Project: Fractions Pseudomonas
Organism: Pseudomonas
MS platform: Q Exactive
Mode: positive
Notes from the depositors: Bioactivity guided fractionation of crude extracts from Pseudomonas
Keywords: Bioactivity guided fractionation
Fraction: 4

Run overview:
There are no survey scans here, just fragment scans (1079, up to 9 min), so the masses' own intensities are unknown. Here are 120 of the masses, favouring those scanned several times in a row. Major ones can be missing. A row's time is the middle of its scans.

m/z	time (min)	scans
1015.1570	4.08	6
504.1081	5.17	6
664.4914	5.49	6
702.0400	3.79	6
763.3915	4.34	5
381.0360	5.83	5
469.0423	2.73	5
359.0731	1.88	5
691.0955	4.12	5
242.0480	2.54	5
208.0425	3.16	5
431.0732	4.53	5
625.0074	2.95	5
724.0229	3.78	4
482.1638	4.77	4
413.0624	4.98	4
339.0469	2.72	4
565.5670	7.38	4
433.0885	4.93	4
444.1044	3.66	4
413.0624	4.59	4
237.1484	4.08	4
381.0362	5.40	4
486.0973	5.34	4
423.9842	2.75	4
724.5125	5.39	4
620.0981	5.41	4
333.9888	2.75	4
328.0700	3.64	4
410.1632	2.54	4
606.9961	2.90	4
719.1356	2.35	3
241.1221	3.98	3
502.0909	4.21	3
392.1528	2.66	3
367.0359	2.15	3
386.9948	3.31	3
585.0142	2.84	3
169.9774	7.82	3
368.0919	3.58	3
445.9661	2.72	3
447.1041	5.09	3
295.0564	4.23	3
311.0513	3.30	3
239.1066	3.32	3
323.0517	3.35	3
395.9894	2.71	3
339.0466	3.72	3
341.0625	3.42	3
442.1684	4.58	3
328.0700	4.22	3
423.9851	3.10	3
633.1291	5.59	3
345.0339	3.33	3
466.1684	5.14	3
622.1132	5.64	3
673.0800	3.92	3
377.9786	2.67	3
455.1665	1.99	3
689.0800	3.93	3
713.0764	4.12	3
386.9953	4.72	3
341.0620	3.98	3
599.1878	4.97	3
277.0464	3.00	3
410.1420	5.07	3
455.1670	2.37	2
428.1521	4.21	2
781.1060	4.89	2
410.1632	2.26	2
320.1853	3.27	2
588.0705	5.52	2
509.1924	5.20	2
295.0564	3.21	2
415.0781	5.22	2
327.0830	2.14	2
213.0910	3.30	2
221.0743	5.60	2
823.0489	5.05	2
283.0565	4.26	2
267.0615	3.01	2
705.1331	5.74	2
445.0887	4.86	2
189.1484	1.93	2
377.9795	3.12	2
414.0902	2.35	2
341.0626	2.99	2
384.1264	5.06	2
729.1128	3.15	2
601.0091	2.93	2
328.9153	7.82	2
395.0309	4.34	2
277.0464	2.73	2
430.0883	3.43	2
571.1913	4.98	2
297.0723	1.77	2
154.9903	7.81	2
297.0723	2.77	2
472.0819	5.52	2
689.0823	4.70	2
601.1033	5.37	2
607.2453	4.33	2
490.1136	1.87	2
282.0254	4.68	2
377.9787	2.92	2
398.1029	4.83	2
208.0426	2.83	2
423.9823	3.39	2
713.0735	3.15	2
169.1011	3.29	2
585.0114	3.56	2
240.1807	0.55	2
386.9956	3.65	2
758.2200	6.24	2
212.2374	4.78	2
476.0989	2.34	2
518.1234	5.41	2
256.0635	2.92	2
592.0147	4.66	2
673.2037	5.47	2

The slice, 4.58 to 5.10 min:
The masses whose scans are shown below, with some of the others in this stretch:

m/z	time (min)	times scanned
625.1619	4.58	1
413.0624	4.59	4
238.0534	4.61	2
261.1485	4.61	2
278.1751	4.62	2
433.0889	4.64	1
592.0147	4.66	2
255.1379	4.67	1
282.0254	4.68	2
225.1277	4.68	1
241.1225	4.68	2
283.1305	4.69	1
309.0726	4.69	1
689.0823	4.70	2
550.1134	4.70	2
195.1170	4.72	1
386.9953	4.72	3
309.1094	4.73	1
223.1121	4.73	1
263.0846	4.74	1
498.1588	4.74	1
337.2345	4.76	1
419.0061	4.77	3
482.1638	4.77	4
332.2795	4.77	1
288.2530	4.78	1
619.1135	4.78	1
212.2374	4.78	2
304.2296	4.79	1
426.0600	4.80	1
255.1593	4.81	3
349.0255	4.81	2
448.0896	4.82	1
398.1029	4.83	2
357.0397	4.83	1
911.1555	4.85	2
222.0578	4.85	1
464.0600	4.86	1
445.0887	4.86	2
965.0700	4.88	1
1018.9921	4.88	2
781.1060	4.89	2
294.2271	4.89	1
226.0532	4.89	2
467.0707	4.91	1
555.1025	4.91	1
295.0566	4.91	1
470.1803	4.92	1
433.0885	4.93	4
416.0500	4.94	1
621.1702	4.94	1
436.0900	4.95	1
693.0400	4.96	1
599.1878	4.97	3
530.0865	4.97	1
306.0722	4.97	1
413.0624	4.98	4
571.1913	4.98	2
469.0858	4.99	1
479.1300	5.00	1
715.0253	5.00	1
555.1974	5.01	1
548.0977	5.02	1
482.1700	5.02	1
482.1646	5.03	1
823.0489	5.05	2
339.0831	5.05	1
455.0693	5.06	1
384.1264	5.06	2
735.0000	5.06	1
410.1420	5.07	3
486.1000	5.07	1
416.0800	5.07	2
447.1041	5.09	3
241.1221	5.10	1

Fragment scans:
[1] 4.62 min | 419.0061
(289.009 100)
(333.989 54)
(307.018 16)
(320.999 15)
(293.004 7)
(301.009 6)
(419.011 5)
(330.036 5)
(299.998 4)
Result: Reads as iron adduct ion (FeC17H15O9+). (p = 0.53)

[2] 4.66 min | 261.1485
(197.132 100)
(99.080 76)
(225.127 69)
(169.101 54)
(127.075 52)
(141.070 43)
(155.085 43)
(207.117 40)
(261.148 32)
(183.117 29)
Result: Ion formula C16H21O3+; adduct and structure open. (p = 1.00).
Peak assignments:
  261.148 C16H21O3+ (precursor)
  225.127 C16H17O+ (loss of 2 H2O)
  207.117 C16H15+ (loss of 3 H2O)
  197.132 C15H17+ (loss of CH2O2 + H2O)
  183.117 C14H15+ (loss of C2H6O3)
  169.101 C13H13+ (loss of C3H8O3)
  155.085 C12H11+
  141.070 C11H9+
  127.075 C7H11O2+
  99.080 C6H11O+

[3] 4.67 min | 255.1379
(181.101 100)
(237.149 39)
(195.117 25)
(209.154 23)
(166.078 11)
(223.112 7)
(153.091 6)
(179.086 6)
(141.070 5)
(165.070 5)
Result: Ion formula C17H19O2+; adduct and structure open. (p = 0.98).
Peak assignments:
  223.112 C16H15O+ (loss of CH4O)
  195.117 C15H15+ (loss of C2H4O2)
  181.101 C14H13+ (loss of C3H6O2)
  179.086 C14H11+ (loss of C3H8O2)
  166.078 C13H10+•
  165.070 C13H9+ (loss of C4H10O2)
  153.091 C9H13O2+
  141.070 C11H9+

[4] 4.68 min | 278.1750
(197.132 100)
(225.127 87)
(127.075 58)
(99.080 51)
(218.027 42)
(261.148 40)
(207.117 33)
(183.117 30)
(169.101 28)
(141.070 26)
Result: C16H24NO3+; most likely C16H20O3 as [M+NH4]+. No structure assigned. (p = 0.96).
Peak assignments:
  261.148 C16H21O3+ (loss of NH3)
  225.127 C16H17O+ (loss of 2 H2O + NH3)
  207.117 C16H15+
  197.132 C15H17+
  183.117 C14H15+
  169.101 C13H13+
  141.070 C11H9+
  127.075 C7H11O2+
  99.080 C6H11O+

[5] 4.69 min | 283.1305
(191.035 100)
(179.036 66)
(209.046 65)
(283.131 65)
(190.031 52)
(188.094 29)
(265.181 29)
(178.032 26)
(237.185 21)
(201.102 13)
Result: Comes out with scan 4, and the two masses fit one molecule, C16H20O3, as [M+NH4]+ there and [M+Na]+ here. That would make the ion C16H20NaO3+.

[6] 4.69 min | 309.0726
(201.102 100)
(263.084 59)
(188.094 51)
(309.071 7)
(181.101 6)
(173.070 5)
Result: Formula candidates: C14H17N2O2S2+, score 0.79. Top candidate: [M+H]+ of C14H16N2O2S2. If C14H17N2O2S2+: fragments: 263.084 C13H15N2O2S+, 201.102 C12H13N2O+, 173.070 C10H9N2O+.

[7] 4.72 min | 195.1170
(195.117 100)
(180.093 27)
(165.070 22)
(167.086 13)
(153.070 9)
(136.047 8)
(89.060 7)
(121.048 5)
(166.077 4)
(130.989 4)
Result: Ion formula C15H15+; adduct and structure open. (p = 1.00).
Peak assignments:
  195.117 C15H15+ (precursor)
  180.093 C14H12+•
  167.086 C13H11+ (loss of C2H4)
  166.077 C13H10+•
  165.070 C13H9+ (loss of C2H6)
  153.070 C12H9+ (loss of C3H6)

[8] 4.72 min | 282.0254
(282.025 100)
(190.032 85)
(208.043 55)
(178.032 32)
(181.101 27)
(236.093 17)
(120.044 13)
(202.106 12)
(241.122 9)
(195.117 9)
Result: Ion formula C12H12NO3S2+; adduct and structure open. (p = 0.96).
Peak assignments:
  282.025 C12H12NO3S2+ (precursor)
  208.043 C10H10NO2S+ (loss of C2H2OS)
  190.032 C10H8NOS+ (loss of C2H4O2S)
  178.032 C9H8NOS+
  120.044 C7H6NO+

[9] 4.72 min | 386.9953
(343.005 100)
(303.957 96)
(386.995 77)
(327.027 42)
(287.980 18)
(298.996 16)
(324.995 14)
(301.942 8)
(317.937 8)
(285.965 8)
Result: Precursor loses CO2 to 343.005. Formula candidates: C13H11N2O8S2+, score 0.84. Top candidate: [M+H]+ of C13H10N2O8S2. If C13H11N2O8S2+: assigned ions: 343.005 C12H11N2O6S2+, 327.027 C12H11N2O7S+, 324.995 C12H9N2O5S2+, 303.957 C9H6NO7S2+, 298.996 C10H7N2O7S+, 287.980 C9H6NO8S+.

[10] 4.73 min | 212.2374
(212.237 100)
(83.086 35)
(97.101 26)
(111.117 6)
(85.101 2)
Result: Ion formula C14H30N+; adduct and structure open. (p = 1.00).
Peak assignments:
  212.237 C14H30N+ (precursor)
  111.117 C8H15+
  97.101 C7H13+
  85.101 C6H13+
  83.086 C6H11+

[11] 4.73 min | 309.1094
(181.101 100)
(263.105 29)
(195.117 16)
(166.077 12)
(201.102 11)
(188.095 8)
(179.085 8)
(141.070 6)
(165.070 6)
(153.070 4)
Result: Ion formula C17H18NaO4+; adduct and structure open. This ion alone may not settle the call. (p = 0.97).
Peak assignments:
  263.105 C16H16NaO2+ (loss of CH2O2)
  195.117 C15H15+
  181.101 C14H13+
  179.085 C14H11+
  166.077 C13H10+•
  165.070 C13H9+
  153.070 C12H9+
  141.070 C11H9+

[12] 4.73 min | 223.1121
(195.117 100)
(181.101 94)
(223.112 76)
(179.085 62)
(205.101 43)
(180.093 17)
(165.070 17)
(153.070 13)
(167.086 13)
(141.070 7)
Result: Ion formula C16H15O+; adduct and structure open. (p = 1.00).
Peak assignments:
  223.112 C16H15O+ (precursor)
  205.101 C16H13+ (loss of H2O)
  195.117 C15H15+ (loss of CO)
  181.101 C14H13+ (loss of C2H2O)
  180.093 C14H12+•
  179.085 C14H11+ (loss of C2H4O)
  167.086 C13H11+ (loss of C3H4O)
  165.070 C13H9+ (loss of C3H6O)
  153.070 C12H9+ (loss of C4H6O)
  141.070 C11H9+ (loss of C5H6O)

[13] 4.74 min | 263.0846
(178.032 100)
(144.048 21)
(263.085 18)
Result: Ion formula C13H15N2O2S+; adduct and structure open. (p = 0.92).
Peak assignments:
  263.085 C13H15N2O2S+ (precursor)
  178.032 C9H8NOS+ (loss of C4H7NO)
  144.048 C6H10NOS+

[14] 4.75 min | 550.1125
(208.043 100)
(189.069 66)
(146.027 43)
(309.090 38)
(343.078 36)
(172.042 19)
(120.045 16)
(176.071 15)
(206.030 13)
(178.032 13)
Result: Unknown.

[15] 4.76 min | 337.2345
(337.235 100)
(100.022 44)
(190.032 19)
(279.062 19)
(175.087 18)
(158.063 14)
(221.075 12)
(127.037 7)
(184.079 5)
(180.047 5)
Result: Ion formula C18H34NaO4+; adduct and structure open. This ion alone may not settle the call. Some main peaks are unassigned, so the spectrum may be mixed.

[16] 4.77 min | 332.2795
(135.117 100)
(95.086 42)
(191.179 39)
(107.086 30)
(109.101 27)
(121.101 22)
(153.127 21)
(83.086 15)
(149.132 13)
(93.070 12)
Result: C18H38NO4+; most likely C18H34O4 as [M+NH4]+. No structure assigned. (p = 0.89).
Peak assignments:
  153.127 C10H17O+
  149.132 C11H17+
  135.117 C10H15+
  121.101 C9H13+
  109.101 C8H13+
  107.086 C8H11+
  95.086 C7H11+
  93.070 C7H9+
  83.086 C6H11+
Ranked candidates for C18H34O4 [M+NH4]+:
  CC(C)CC(C)(C#CC(C)(CC(C)C)OCCO)OCCO (0.29)
  other (0.71)

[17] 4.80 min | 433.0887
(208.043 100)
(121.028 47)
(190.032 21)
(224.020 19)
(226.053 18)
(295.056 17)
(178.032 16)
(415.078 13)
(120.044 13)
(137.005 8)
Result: C20H21N2O5S2+; most likely C20H20N2O5S2 as [M+H]+. No structure assigned. (p = 0.94).
Peak assignments:
  415.078 C20H19N2O4S2+ (loss of H2O)
  295.056 C13H15N2O2S2+
  226.053 C10H12NO3S+
  224.020 C10H10NOS2+
  208.043 C10H10NO2S+
  190.032 C10H8NOS+
  178.032 C9H8NOS+
  137.005 C7H5OS+
  121.028 C7H5O2+
  120.044 C7H6NO+

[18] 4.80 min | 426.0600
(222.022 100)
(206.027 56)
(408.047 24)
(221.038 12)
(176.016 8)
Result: Best ion formula, uncertain: C20H16N3O4S2+. (p = 0.69).
Peak assignments:
  408.047 C20H14N3O3S2+ (loss of H2O)
  222.022 C10H8NO3S+
  206.027 C10H8NO2S+
  176.016 C9H6NOS+

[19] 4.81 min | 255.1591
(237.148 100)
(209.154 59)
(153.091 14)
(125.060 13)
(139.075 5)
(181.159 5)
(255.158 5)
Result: C14H23O4+; most likely C14H22O4 as [M+H]+. No structure assigned. (p = 0.99).
Peak assignments:
  255.158 C14H23O4+ (precursor)
  237.148 C14H21O3+ (loss of H2O)
  209.154 C13H21O2+ (loss of CH2O2)
  181.159 C12H21O+ (loss of C2H2O3)
  153.091 C9H13O2+
  139.075 C8H11O2+
  125.060 C7H9O2+

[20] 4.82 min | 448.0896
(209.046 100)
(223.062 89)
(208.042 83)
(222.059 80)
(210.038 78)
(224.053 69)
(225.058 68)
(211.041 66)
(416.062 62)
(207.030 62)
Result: C21H22NO6S2+; most likely C21H21NO6S2 as [M+H]+. No structure assigned. A better scan would help confirm this. (p = 0.83).
Peak assignments:
  416.062 C20H18NO5S2+ (loss of CH4O)
  225.058 C11H13O3S+
  224.053 C14H10NS+
  223.062 C12H15S2+
  222.059 C11H12NO2S+
  210.038 C13H8NS+
  209.046 C11H13S2+
  208.042 C10H10NO2S+
  207.030 C11H11S2+

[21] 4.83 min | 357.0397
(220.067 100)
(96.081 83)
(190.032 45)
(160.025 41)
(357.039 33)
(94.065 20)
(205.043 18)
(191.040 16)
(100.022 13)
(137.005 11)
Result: Small ions: 96.081 C6H10N+, 94.065 C6H8N+.

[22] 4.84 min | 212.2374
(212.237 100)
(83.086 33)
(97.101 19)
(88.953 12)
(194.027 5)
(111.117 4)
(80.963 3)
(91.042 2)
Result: Ion formula C14H30N+; adduct and structure open. (p = 1.00).
Peak assignments:
  212.237 C14H30N+ (precursor)
  111.117 C8H15+
  97.101 C7H13+
  83.086 C6H11+

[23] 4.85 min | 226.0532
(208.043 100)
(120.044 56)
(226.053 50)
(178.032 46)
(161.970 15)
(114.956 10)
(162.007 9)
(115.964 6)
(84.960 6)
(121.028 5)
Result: C10H12NO3S+; most likely C10H11NO3S as [M+H]+. No structure assigned. (p = 0.93).
Peak assignments:
  226.053 C10H12NO3S+ (precursor)
  208.043 C10H10NO2S+ (loss of H2O)
  178.032 C9H8NOS+ (loss of CH4O2)
  121.028 C7H5O2+
  120.044 C7H6NO+
Ranked candidates for C10H11NO3S [M+H]+:
  OCC1N=C(c2ccccc2O)SC1O (in silico) (0.05)
  Oc1ccccc1C1=NC(C(O)O)CS1 (in silico) (0.04)
  OCC1(O)CSC(c2ccccc2O)=N1 (in silico) (0.03)
  other (0.88)

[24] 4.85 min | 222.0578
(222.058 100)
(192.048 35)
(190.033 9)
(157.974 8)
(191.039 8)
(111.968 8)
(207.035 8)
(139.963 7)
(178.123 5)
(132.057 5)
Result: Best ion formula, uncertain: C11H12NO2S+. (p = 0.64).
Peak assignments:
  222.058 C11H12NO2S+ (precursor)
  207.035 C10H9NO2S+•
  192.048 C10H10NOS+ (loss of CH2O)
  190.033 C10H8NOS+ (loss of CH4O)
  132.057 C9H8O+•

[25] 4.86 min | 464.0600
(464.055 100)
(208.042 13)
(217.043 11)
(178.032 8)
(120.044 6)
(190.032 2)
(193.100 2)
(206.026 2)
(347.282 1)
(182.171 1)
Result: Formula candidates: C15H18N3O12S+, score 0.25.

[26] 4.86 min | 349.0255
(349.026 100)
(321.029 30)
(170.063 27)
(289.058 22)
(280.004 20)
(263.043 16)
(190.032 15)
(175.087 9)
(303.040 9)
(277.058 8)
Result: Formula candidates: C12H14ClN2O6S+, score 0.21.

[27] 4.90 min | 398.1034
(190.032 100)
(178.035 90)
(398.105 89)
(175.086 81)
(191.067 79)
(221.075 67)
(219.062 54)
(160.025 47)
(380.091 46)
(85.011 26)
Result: Precursor loses H2O to 380.091.

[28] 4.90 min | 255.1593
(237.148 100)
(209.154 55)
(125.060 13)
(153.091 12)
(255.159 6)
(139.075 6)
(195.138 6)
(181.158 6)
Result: C14H23O4+; most likely C14H22O4 as [M+H]+. No structure assigned. (p = 0.99).
Peak assignments:
  255.159 C14H23O4+ (precursor)
  237.148 C14H21O3+ (loss of H2O)
  209.154 C13H21O2+ (loss of CH2O2)
  195.138 C12H19O2+ (loss of C2H4O2)
  181.158 C12H21O+ (loss of C2H2O3)
  153.091 C9H13O2+
  139.075 C8H11O2+
  125.060 C7H9O2+

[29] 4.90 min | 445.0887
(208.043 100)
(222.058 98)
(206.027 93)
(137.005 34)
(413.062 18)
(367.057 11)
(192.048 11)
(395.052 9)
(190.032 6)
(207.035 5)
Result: Best ion formula, uncertain: C21H21N2O5S2+. (p = 0.84).
Peak assignments:
  413.062 C20H17N2O4S2+ (loss of CH4O)
  395.052 C20H15N2O3S2+
  367.057 C19H15N2O2S2+ (loss of C2H6O3)
  222.058 C11H12NO2S+
  208.043 C10H10NO2S+
  206.027 C10H8NO2S+
  192.048 C10H10NOS+
  190.032 C10H8NOS+
  137.005 C7H5OS+

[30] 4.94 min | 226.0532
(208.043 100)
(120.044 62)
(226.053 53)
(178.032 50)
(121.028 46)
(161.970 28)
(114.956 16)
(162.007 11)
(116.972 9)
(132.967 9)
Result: C10H12NO3S+; most likely C10H11NO3S as [M+H]+. No structure assigned. (p = 0.90).
Peak assignments:
  226.053 C10H12NO3S+ (precursor)
  208.043 C10H10NO2S+ (loss of H2O)
  178.032 C9H8NOS+ (loss of CH4O2)
  121.028 C7H5O2+
  120.044 C7H6NO+
Ranked candidates for C10H11NO3S [M+H]+:
  OCC1N=C(c2ccccc2O)SC1O (in silico) (0.05)
  Oc1ccccc1C1=NC(C(O)O)CS1 (in silico) (0.04)
  OCC1(O)CSC(c2ccccc2O)=N1 (in silico) (0.03)
  other (0.88)

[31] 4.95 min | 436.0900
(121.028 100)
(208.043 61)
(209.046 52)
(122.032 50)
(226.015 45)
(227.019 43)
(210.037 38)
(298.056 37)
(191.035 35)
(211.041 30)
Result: Precursor ion composition C18H11FN9O4+; no structure assigned.
Peak assignments:
  121.028 C7H5O2+

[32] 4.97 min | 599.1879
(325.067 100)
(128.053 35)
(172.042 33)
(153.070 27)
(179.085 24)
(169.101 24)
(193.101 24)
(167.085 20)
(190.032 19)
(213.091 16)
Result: Small ions: 169.101 C13H13+.

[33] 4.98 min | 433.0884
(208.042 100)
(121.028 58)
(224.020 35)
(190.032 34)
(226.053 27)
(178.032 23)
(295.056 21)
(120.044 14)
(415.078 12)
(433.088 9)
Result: C20H21N2O5S2+; most likely C20H20N2O5S2 as [M+H]+. No structure assigned. (p = 0.93).
Peak assignments:
  433.088 C20H21N2O5S2+ (precursor)
  415.078 C20H19N2O4S2+ (loss of H2O)
  295.056 C13H15N2O2S2+
  226.053 C10H12NO3S+
  224.020 C10H10NOS2+
  208.042 C10H10NO2S+
  190.032 C10H8NOS+
  178.032 C9H8NOS+
  121.028 C7H5O2+
  120.044 C7H6NO+

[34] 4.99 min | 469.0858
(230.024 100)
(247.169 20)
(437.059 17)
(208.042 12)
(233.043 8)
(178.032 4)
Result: C21H22N2NaO5S2+; most likely C21H22N2O5S2 as [M+Na]+. No structure assigned. This ion alone may not settle the call. (p = 0.92).
Peak assignments:
  437.059 C20H18N2NaO4S2+ (loss of CH4O)
  208.042 C10H10NO2S+
  178.032 C9H8NOS+

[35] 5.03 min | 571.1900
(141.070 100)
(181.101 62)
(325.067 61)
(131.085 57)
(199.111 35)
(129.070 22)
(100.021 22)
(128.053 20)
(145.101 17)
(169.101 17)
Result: C29H35N2O6S2+; most likely C29H34N2O6S2 as [M+H]+. No structure assigned. A better scan would help confirm this. (p = 0.71).
Peak assignments:
  325.067 C14H17N2O3S2+
  199.111 C14H15O+
  169.101 C13H13+
  145.101 C11H13+
  141.070 C11H9+
  131.085 C10H11+
  129.070 C10H9+
  128.053 C6H10NS+
  100.021 C4H6NS+

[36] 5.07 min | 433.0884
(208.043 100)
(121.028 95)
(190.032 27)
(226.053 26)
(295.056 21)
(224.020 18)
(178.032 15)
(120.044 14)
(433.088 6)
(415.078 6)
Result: C20H21N2O5S2+; most likely C20H20N2O5S2 as [M+H]+. No structure assigned. (p = 0.99).
Peak assignments:
  433.088 C20H21N2O5S2+ (precursor)
  415.078 C20H19N2O4S2+ (loss of H2O)
  295.056 C13H15N2O2S2+
  226.053 C10H12NO3S+
  224.020 C10H10NOS2+
  208.043 C10H10NO2S+
  190.032 C10H8NOS+
  178.032 C9H8NOS+
  121.028 C7H5O2+
  120.044 C7H6NO+

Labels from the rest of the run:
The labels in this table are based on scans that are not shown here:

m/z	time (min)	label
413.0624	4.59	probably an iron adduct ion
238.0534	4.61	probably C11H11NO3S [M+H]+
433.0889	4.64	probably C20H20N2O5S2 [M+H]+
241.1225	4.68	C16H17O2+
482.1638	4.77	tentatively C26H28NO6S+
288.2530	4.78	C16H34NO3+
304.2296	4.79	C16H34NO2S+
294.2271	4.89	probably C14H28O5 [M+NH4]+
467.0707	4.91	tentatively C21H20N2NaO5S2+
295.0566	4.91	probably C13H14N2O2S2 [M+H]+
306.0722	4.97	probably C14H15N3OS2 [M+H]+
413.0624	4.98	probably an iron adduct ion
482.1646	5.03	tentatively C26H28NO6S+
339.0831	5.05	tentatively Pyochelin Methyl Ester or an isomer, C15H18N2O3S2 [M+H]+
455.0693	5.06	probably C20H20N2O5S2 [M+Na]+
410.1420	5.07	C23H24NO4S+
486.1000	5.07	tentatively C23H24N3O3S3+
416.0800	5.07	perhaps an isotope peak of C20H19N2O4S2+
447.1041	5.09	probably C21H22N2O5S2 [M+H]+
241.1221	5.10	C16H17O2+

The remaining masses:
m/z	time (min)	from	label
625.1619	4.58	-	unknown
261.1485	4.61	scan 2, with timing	probably [M+H]+ of the molecule that gives 278.1751 (C16H20O3)
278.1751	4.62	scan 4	probably C16H20O3 [M+NH4]+
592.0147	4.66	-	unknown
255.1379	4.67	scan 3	C17H19O2+
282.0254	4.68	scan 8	C12H12NO3S2+
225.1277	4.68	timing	probably [M+H-2H2O]+ of the molecule that gives 278.1751 (C16H20O3)
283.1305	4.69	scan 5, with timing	probably [M+Na]+ of the molecule that gives 278.1751 (C16H20O3)
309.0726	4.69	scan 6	unknown
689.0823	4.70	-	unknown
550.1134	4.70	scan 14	unknown
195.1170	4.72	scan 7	C15H15+
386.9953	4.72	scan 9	unknown
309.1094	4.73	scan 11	probably C17H18NaO4+
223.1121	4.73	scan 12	C16H15O+
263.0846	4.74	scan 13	C13H15N2O2S+
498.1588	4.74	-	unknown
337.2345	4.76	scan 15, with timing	probably [M+Na]+ of the molecule that gives 332.2795 (C18H34O4)
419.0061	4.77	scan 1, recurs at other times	probably an iron adduct ion (perhaps background, or a peak's tail)
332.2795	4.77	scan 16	probably C18H34O4 [M+NH4]+
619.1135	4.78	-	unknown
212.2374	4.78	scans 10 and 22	C14H30N+
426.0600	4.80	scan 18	tentatively C20H16N3O4S2+
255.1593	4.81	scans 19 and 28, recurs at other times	probably C14H22O4 [M+H]+ (perhaps background, or a peak's tail)
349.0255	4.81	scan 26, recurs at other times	unknown (perhaps background, or a peak's tail)
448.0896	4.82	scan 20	probably C21H21NO6S2 [M+H]+
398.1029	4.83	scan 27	unknown
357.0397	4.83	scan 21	unknown
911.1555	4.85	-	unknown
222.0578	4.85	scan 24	tentatively C11H12NO2S+
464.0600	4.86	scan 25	unknown
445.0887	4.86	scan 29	tentatively C21H21N2O5S2+
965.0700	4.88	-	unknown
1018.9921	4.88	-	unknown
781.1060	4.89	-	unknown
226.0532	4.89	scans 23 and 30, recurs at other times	probably C10H11NO3S [M+H]+ (perhaps background, or a peak's tail)
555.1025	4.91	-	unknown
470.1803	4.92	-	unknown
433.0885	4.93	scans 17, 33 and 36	probably C20H20N2O5S2 [M+H]+
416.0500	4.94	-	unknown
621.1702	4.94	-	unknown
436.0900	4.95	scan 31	C18H11FN9O4+
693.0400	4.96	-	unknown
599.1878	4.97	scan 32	unknown
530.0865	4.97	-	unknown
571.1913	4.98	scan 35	probably C29H34N2O6S2 [M+H]+
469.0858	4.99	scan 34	probably C21H22N2O5S2 [M+Na]+
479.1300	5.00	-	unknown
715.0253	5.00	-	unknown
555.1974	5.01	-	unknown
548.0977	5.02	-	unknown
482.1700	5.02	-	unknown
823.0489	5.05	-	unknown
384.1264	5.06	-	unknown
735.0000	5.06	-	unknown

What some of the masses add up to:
- At 4.62 min, 4 masses probably come from one molecule, C16H20O3: 278.1751 [M+NH4]+, 261.1485 [M+H]+, 283.1305 [M+Na]+ and 225.1277 [M+H-2H2O]+.
- At 4.77 min, 2 masses probably come from one molecule, C18H34O4: 332.2795 [M+NH4]+ and 337.2345 [M+Na]+.